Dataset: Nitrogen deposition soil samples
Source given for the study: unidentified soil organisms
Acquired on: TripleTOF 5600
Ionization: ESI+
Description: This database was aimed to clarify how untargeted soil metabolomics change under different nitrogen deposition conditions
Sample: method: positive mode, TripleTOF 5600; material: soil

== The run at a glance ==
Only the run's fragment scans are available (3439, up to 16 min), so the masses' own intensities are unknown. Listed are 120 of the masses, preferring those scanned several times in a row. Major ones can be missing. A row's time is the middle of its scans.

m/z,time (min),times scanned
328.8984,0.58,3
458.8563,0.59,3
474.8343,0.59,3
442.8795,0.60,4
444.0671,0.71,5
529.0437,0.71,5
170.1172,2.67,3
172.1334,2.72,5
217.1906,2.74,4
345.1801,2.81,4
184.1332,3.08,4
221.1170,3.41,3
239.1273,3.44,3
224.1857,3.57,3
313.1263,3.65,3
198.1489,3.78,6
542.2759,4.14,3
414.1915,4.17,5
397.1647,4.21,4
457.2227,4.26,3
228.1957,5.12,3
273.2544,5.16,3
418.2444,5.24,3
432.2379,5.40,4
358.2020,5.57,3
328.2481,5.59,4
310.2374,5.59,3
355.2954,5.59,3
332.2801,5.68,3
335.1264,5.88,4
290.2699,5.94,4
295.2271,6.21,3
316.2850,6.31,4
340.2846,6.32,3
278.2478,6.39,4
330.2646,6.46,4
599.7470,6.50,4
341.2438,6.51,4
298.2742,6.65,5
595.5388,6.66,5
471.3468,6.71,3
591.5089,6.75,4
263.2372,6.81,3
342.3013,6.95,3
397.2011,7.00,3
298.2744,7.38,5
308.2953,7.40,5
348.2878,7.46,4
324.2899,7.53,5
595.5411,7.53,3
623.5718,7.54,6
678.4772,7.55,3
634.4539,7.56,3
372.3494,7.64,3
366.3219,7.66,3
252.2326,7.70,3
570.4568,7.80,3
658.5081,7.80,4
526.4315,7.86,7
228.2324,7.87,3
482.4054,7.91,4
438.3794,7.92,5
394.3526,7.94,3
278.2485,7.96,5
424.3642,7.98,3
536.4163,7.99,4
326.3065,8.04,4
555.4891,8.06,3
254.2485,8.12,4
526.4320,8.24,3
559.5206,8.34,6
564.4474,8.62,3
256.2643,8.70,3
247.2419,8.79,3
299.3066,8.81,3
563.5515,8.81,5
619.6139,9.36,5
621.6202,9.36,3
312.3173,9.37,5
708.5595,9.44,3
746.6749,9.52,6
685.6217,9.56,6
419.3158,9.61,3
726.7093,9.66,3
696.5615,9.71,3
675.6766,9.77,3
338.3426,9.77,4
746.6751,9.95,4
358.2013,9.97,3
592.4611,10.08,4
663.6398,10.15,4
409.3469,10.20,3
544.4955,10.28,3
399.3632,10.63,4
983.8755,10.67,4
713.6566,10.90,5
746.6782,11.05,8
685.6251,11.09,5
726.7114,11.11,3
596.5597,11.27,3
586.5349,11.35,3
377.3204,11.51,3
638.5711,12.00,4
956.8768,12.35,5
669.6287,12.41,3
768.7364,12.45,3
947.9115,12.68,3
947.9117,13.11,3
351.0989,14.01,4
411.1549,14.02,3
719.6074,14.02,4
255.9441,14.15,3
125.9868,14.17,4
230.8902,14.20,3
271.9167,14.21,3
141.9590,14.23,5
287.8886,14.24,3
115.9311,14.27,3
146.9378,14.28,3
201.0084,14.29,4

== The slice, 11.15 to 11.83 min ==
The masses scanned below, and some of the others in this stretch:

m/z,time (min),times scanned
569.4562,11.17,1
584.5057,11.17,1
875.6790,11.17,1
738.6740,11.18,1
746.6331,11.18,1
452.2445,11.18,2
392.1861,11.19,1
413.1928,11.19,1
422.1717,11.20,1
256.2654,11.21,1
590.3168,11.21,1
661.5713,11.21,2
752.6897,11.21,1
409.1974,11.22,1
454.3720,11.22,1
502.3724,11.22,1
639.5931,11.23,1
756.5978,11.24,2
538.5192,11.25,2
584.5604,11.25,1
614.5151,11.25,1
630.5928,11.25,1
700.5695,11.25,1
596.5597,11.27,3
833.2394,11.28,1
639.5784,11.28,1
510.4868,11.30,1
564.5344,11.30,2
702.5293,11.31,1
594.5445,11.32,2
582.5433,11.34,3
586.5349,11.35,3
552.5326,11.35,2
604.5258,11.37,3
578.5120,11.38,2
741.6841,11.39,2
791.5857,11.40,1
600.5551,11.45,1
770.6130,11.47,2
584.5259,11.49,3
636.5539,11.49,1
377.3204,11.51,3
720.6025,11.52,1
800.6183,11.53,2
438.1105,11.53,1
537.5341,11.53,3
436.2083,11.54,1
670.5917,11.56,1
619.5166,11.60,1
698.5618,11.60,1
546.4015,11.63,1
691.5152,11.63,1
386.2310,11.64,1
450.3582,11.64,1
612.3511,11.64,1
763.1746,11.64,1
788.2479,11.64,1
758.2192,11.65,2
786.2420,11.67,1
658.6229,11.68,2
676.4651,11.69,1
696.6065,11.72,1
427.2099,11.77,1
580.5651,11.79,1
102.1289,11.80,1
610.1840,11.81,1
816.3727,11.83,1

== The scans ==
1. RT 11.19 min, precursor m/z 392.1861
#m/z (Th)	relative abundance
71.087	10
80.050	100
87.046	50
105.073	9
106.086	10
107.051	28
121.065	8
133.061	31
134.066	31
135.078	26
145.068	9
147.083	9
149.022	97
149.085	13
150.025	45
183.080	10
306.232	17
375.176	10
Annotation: By mass alone: 106.086 C4H12NO2+, 87.046 C4H7O2+, 80.050 C5H6N+, 71.087 C5H11+.

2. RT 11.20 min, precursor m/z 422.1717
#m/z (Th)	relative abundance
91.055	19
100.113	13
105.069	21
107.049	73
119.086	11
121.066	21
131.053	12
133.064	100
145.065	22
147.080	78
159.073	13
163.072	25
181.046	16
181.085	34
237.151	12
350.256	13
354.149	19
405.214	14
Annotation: By mass alone: 100.113 C6H14N+, 91.055 C7H7+.

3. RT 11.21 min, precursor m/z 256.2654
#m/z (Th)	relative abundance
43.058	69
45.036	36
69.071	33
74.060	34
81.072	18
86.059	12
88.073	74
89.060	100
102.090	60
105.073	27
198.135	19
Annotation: By mass alone: 74.060 C3H8NO+, 69.071 C5H9+.

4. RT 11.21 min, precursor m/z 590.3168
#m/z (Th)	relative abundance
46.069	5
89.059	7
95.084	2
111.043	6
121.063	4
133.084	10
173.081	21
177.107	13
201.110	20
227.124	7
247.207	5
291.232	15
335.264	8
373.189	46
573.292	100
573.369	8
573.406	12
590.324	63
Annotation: Precursor loses NH3 to 573.292. Likely formula C28H44O12 ([M+NH4]+, ion C28H48NO12+).
Structure candidates for C28H44O12 [M+NH4]+, most likely first:
O=C1CCCCC(=O)OCCCCOC(=O)CCC(=O)OCCCCOC(=O)CCCCC(=O)OCCCCO1 (in silico), p=0.11
none of these, p=0.89

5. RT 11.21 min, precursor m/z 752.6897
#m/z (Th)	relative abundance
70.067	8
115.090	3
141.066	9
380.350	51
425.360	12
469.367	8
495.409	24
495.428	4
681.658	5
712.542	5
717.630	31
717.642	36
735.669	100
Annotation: Ion formula probably C50H90NO3+. This scan alone may not settle the call.

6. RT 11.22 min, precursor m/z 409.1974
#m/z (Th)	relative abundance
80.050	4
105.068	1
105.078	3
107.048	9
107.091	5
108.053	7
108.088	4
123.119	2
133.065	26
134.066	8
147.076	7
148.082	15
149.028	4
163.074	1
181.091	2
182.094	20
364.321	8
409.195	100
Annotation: By mass alone: 80.050 C5H6N+.

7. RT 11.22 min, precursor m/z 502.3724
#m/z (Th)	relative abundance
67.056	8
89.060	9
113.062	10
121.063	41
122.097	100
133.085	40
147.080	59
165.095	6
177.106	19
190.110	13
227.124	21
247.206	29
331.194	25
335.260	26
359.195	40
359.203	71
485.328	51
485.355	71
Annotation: By mass alone: 122.097 C8H12N+, 89.060 C4H9O2+.

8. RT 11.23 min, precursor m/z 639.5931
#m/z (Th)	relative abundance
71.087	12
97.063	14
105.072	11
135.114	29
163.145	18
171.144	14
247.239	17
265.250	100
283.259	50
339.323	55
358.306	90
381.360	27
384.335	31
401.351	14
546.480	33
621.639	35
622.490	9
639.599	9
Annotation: Ion formula probably C40H79O5+. This scan alone may not settle the call.

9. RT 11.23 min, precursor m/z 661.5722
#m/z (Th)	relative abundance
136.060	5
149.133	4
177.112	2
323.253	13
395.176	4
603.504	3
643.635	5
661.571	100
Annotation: Ion formula probably C40H78NaO5+. This ion alone may not settle the call.

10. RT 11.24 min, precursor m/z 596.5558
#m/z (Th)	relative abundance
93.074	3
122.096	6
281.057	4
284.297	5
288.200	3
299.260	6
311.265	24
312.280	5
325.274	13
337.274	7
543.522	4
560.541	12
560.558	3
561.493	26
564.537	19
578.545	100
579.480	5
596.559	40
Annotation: Precursor loses H2O to 578.545.

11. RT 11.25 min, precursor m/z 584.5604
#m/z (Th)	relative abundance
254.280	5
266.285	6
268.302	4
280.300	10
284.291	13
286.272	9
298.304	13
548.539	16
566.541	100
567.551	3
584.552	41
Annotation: Precursor loses 2 H2O to 548.539. Ion formula probably C36H74NO4+. This ion alone may not settle the call. Much of the strong signal is not assigned to this ion.

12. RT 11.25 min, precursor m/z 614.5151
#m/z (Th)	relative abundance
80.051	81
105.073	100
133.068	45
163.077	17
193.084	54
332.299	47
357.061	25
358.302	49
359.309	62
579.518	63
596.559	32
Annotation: The ion is C37H69NNaO4+. This ion alone may not settle the call.

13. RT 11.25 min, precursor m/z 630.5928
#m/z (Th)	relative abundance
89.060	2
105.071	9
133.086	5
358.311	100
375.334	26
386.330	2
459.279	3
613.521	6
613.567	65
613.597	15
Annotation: Precursor loses NH3 to 613.567. Ion formula probably C40H76N3O2+.

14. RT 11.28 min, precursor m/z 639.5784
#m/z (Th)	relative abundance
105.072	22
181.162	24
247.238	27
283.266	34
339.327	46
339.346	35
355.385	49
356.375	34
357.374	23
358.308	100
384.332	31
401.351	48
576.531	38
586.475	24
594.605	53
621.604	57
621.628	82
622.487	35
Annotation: Unknown.

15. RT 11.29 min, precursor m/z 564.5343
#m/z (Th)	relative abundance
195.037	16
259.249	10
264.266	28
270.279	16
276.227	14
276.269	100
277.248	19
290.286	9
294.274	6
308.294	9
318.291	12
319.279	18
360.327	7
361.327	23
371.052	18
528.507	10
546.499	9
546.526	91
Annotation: Precursor loses H2O to 546.526. A weak lead: Cer 36:2;O2, C36H69NO3, [M+H]+.

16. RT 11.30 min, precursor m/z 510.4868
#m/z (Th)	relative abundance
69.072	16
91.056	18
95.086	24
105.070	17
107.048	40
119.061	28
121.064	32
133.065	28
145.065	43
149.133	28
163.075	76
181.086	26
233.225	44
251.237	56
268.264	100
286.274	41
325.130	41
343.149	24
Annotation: Likely formula C32H63NO3 ([M+H]+, ion C32H64NO3+).

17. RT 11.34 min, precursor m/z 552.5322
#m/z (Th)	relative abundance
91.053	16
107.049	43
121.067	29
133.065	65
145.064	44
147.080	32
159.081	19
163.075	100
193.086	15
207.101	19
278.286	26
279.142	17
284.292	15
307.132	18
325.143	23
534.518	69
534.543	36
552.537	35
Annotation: Precursor loses H2O to 534.518. The ion is C35H70NO3+.

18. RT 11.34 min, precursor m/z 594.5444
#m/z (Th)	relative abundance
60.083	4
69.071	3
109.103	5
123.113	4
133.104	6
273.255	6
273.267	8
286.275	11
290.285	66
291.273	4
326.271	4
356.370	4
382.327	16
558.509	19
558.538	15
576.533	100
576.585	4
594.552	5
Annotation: Precursor loses H2O to 576.533. Likely the lipid Cer 37:2;O3 (C37H71NO4, [M+H]+).

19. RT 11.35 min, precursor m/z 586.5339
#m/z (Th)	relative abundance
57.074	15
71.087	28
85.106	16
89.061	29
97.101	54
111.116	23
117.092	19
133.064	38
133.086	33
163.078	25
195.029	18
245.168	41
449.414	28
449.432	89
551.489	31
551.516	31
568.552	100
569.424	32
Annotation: By mass alone: 111.116 C8H15+, 97.101 C7H13+, 89.061 C4H9O2+.

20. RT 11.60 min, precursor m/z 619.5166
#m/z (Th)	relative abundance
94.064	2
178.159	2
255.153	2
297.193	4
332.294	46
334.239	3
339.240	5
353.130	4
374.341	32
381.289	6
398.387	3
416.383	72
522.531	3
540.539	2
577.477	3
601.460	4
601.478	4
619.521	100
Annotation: Likely formula C41H66N2O2 ([M+H]+, ion C41H67N2O2+).
Structure candidates for C41H66N2O2 [M+H]+, most likely first:
CCCCCCCCCCCCCCCC(=O)N(C(=O)Nc1c(C(C)C)cccc1C(C)C)c1c(C(C)C)cccc1C(C)C (in silico), p=0.16
none of these, p=0.84

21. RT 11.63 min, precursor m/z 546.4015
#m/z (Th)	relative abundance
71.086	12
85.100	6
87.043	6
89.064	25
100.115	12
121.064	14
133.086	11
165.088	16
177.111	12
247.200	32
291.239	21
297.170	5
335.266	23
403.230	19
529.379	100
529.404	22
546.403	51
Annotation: Precursor loses NH3 to 529.379. Ion formula probably C29H56NO8+.

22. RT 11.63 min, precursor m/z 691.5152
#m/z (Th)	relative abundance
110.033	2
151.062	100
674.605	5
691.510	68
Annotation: Ranked ion formulas (unconfirmed): C41H71O8+ 0.30.

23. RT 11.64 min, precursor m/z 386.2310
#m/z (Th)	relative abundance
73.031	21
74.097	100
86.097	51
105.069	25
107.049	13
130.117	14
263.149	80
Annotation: By mass alone: 86.097 C5H12N+, 74.097 C4H12N+.

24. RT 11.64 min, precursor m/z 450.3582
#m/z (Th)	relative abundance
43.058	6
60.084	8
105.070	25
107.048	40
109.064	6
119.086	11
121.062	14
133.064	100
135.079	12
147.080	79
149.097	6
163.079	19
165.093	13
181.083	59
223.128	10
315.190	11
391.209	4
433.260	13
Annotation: Ion formula probably C27H48NO4+.

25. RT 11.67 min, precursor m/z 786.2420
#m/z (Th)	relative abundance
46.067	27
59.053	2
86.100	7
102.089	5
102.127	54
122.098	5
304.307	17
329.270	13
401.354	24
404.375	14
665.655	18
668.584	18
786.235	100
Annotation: By mass alone: 122.098 C8H12N+, 102.127 C6H16N+.

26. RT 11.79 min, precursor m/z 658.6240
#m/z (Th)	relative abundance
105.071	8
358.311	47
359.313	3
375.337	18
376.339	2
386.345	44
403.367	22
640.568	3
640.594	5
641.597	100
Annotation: Precursor loses NH3 to 641.597. Ion formula probably C42H80N3O2+.
Structure candidates for C42H76N2O2 [M+NH4]+, most likely first:
CCCCCCCCCCCCCCCCCC(=O)NCc1cccc(CNC(=O)CCCCCCCCCCCCCCC)c1 (in silico), p=0.20
none of these, p=0.80

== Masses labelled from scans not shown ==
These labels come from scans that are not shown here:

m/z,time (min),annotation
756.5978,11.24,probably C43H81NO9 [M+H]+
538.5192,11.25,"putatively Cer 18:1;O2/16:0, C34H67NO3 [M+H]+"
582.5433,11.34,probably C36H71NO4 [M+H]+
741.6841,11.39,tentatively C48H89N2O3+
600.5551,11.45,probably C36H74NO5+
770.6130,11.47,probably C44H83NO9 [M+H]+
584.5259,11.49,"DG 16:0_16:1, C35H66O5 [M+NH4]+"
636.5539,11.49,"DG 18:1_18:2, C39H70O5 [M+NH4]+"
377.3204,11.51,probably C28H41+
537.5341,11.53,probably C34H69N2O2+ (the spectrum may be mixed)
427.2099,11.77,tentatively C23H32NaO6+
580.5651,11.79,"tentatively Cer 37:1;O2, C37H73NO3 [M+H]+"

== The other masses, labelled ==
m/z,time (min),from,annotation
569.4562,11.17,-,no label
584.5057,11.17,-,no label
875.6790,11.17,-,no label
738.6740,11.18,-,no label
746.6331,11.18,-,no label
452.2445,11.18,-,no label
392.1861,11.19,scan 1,no label
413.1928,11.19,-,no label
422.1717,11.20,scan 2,no label
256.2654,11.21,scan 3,no label
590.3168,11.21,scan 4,probably C28H44O12 [M+NH4]+
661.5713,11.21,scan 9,tentatively C40H78NaO5+
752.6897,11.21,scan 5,tentatively C50H90NO3+
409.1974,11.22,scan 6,no label
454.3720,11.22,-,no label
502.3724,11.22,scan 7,no label
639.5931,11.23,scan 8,tentatively C40H79O5+
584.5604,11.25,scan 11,tentatively C36H74NO4+ (the spectrum may be mixed)
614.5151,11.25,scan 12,probably C37H69NNaO4+
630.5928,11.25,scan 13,tentatively C40H76N3O2+
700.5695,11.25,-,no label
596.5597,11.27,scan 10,no label
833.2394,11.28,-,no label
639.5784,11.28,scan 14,no label
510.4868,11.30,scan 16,probably C32H63NO3 [M+H]+
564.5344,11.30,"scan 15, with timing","tentatively Cer 36:2;O2, C36H69NO3 [M+H]+, though it may just be [M+H-H2O]+ of the molecule that gives 582.5433 (C36H71NO4)"
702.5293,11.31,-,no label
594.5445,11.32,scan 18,"likely Cer 37:2;O3, C37H71NO4 [M+H]+"
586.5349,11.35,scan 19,no label
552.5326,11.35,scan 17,probably C35H70NO3+
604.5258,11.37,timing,probably [M+Na]+ of the molecule that gives 582.5433 (C36H71NO4)
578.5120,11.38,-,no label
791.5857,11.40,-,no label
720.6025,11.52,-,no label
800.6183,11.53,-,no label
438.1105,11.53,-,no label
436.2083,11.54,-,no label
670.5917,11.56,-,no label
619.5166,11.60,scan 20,probably C41H66N2O2 [M+H]+
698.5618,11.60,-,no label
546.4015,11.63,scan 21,tentatively C29H56NO8+
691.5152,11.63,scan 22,no label
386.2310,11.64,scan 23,no label
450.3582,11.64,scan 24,tentatively C27H48NO4+
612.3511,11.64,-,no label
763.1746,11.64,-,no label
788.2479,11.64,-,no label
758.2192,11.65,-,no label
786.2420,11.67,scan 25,no label
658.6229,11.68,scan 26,tentatively C42H80N3O2+
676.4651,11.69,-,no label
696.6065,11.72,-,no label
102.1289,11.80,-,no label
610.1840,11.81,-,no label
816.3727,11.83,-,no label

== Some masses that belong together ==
- At 11.34 min, 2 masses probably come from one molecule, C36H71NO4: 582.5433 [M+H]+ and 604.5258 [M+Na]+.